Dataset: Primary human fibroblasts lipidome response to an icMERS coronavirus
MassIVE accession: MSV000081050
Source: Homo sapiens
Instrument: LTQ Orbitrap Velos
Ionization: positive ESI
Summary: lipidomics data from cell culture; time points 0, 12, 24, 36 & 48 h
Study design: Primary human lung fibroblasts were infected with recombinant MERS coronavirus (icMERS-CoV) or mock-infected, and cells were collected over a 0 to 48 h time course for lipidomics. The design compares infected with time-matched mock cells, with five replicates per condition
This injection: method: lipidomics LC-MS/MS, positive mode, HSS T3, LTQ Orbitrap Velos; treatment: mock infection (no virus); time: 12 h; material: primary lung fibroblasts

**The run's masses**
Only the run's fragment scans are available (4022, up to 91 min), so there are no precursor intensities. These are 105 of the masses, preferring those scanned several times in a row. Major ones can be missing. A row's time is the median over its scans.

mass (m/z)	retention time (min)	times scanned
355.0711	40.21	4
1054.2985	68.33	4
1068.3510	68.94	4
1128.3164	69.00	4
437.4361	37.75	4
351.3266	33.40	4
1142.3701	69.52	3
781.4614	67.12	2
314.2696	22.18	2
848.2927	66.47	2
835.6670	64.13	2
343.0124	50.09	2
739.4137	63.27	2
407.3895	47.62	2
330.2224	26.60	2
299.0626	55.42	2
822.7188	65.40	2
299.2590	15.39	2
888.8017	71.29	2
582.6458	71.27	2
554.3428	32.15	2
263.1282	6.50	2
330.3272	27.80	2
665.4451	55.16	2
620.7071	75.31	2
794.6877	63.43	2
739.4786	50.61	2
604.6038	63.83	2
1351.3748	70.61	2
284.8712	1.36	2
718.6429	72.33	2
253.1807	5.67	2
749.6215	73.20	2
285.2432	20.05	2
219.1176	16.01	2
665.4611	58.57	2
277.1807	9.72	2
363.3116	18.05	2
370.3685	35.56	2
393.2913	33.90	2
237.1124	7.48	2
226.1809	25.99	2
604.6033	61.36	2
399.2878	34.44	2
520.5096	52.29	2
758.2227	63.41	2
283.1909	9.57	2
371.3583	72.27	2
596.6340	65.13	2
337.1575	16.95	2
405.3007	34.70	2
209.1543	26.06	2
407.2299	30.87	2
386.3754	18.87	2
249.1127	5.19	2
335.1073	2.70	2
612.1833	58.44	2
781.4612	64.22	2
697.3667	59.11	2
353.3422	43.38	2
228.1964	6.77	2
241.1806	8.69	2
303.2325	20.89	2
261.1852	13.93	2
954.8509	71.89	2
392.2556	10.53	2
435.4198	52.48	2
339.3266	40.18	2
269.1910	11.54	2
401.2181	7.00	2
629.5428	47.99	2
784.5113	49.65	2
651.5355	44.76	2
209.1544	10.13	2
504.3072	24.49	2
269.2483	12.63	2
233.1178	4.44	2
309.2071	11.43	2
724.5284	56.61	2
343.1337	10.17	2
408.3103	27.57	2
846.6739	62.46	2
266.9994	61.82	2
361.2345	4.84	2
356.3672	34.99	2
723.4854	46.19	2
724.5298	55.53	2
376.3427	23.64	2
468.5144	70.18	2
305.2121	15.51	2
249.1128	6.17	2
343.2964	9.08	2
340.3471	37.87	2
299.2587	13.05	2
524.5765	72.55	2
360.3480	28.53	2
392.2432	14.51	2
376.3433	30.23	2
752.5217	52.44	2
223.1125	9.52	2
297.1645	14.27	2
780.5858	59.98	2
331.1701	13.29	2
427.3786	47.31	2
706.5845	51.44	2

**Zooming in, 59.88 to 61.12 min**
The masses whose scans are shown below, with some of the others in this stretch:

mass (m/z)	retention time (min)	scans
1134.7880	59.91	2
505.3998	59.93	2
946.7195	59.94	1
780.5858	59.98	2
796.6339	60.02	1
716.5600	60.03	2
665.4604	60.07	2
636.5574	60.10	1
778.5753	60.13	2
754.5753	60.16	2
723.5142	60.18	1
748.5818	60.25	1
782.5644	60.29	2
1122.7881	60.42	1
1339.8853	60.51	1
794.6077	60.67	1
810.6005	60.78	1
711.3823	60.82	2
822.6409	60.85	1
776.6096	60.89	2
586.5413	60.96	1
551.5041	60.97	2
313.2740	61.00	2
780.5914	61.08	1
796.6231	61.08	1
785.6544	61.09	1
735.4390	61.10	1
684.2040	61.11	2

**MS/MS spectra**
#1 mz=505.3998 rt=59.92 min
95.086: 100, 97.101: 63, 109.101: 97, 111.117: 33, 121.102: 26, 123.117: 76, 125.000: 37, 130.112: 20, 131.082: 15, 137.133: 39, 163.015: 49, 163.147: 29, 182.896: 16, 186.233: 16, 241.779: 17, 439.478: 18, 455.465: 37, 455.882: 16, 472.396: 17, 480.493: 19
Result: Tentative composition C30H53N2O4+. A better scan would help confirm this. Confidence 0.69.
Peaks: 95.086 C7H11+; 97.101 C7H13+; 109.101 C8H13+; 111.117 C8H15+; 121.102 C9H13+; 123.117 C9H15+; 131.082 C5H11N2O2+; 137.133 C10H17+

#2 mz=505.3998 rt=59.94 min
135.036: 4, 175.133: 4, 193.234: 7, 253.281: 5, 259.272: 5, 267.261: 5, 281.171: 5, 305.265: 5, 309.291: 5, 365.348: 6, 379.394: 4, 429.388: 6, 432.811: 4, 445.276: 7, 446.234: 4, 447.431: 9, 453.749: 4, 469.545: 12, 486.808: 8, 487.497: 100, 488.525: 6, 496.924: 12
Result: Tentative composition C30H53N2O4+. A better scan would help confirm this. Much of the strong signal is not assigned to this ion.

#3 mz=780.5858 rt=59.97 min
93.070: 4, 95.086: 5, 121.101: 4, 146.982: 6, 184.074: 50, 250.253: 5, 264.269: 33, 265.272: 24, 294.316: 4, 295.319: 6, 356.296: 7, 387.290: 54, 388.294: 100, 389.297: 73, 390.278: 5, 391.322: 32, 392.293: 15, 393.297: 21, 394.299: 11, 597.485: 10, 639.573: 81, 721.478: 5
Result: Tentative composition C45H81NO7P+. What was isolated is the M+2 isotope of that ion. Confidence 0.72.

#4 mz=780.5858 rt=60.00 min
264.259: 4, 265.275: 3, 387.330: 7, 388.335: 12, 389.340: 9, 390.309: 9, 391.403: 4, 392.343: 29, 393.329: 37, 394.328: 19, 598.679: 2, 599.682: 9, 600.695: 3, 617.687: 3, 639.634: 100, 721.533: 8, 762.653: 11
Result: Tentative composition C45H81NO7P+. What was isolated is the M+2 isotope of that ion. Confidence 0.66.

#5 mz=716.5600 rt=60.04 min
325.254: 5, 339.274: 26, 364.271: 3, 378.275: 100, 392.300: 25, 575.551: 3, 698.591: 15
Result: Ion C40H79NO7P+, likely [M+H]+ of C40H78NO7P; structure open. Confidence 0.93. Likely class: Glycerophospholipids. A better scan would help confirm this.
Peaks: 325.254 C23H33O+; 378.275 C19H41NO4P+

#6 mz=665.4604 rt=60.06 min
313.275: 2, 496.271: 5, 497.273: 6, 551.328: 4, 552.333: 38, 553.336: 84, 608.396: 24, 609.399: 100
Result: Tentative composition C42H64O4P+. What was isolated is the M+2 isotope of that ion.

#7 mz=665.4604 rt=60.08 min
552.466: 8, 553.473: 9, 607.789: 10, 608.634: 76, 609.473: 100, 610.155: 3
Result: Tentative composition C42H64O4P+. What was isolated is the M+2 isotope of that ion.

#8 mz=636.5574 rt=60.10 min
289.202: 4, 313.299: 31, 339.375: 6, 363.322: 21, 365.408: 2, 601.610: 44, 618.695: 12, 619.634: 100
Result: Tentative composition C39H74NO5+. Much of the strong signal is not assigned to this ion.

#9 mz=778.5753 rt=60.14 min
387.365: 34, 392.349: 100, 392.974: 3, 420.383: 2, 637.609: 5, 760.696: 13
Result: The ion is C45H81NO7P+. A better scan would help confirm this.

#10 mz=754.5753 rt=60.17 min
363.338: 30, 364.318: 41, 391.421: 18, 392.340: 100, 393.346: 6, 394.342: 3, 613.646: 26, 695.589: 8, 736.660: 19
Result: Tentative composition C43H81NO7P+. A better scan would help confirm this. Confidence 0.74.

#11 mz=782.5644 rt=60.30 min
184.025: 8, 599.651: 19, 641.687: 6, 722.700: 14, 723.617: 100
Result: The ion is C42H82NNaO8P+. A better scan would help confirm this. Much of the strong signal is not assigned to this ion.

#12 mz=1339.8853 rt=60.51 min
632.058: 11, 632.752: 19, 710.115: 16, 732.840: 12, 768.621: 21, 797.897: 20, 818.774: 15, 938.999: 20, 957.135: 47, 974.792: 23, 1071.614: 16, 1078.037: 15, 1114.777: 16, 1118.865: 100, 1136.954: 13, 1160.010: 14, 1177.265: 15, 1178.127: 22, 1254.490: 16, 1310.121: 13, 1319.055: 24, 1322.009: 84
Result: Tentative composition C68H127N2O23+. Another ion of the same compound would help confirm this. Much of the strong signal is not assigned to this ion.

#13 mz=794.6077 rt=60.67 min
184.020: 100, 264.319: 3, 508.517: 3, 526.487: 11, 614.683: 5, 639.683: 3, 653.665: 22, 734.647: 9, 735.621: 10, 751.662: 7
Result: Tentative composition C46H85NO7P+. A better scan would help confirm this. Much of the strong signal is not assigned to this ion.

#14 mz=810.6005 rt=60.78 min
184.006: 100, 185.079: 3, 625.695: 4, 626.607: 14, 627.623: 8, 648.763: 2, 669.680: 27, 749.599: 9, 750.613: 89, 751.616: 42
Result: Tentative composition C46H85NO8P+. A better scan would help confirm this.

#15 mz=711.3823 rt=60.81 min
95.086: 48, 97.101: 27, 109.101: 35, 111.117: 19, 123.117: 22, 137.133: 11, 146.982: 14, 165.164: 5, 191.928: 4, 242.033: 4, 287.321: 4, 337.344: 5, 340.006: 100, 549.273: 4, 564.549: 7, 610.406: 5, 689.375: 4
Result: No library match. No confident formula. By mass alone: 137.133 C10H17+, 123.117 C9H15+, 111.117 C8H15+, 109.101 C8H13+, 97.101 C7H13+, 95.086 C7H11+.

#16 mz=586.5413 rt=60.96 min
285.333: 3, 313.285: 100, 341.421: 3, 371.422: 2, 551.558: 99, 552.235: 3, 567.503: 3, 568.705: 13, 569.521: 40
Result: Tentative composition C35H72NO5+. Much of the strong signal is not assigned to this ion.

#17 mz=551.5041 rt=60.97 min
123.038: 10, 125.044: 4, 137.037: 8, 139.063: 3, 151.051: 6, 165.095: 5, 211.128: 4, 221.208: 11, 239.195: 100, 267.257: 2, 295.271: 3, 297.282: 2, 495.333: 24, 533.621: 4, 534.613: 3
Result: Tentative composition C35H67O4+. A better scan would help confirm this. Much of the strong signal is not assigned to this ion.

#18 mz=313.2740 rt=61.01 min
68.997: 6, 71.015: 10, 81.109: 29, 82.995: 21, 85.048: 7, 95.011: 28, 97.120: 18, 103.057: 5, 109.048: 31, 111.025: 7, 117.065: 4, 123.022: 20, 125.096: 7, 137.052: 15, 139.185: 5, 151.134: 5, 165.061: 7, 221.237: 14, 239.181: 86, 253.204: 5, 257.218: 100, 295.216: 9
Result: The ion is C19H37O3+. A better scan would help confirm this. Much of the strong signal is not assigned to this ion.

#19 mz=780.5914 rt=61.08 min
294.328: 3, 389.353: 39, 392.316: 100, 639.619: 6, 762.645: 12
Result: Tentative composition C45H83NO7P+. Confidence 0.64.
Peaks: 392.316 C24H42NO3+

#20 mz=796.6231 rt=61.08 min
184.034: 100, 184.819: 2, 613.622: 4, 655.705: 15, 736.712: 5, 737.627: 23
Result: Tentative composition C46H87NO7P+. A better scan would help confirm this. Much of the strong signal is not assigned to this ion.

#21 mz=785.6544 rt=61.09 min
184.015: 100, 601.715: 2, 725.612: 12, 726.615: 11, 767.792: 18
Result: Likely the lipid SM 40:2;O2 (C45H89N2O6P, [M+H]+). Confidence 0.85.
Peaks: 184.015 C7H7NO3P+; 726.615 C43H85NO5P+ loss of C2H5NO

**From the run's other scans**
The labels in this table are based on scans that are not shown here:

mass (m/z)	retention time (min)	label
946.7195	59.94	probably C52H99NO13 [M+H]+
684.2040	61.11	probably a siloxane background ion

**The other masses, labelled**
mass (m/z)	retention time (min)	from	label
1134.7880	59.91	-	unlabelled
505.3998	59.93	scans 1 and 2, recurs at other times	tentatively C30H53N2O4+ (perhaps background, or a peak's tail)
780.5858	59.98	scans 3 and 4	perhaps an isotope peak of C45H81NO7P+
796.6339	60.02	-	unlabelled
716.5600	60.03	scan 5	probably C40H78NO7P [M+H]+
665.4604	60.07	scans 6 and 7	perhaps an isotope peak of C42H64O4P+
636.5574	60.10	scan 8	tentatively C39H74NO5+ (the spectrum may be mixed)
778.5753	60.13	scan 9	probably C45H81NO7P+
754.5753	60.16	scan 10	tentatively C43H81NO7P+
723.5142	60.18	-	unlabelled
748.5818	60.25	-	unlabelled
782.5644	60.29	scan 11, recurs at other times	probably C42H82NNaO8P+ (the spectrum may be mixed) (perhaps background, or a peak's tail)
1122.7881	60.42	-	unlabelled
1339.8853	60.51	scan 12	tentatively C68H127N2O23+ (the spectrum may be mixed)
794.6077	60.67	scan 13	tentatively C46H85NO7P+ (the spectrum may be mixed)
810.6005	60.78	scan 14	tentatively C46H85NO8P+
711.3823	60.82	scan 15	unlabelled
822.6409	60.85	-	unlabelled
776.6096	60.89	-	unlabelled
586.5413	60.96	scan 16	tentatively C35H72NO5+ (the spectrum may be mixed)
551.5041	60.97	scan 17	tentatively C35H67O4+ (the spectrum may be mixed)
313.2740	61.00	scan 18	probably C19H37O3+ (the spectrum may be mixed)
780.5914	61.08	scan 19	tentatively C45H83NO7P+
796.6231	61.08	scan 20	tentatively C46H87NO7P+ (the spectrum may be mixed)
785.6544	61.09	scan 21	likely SM 40:2;O2, C45H89N2O6P [M+H]+
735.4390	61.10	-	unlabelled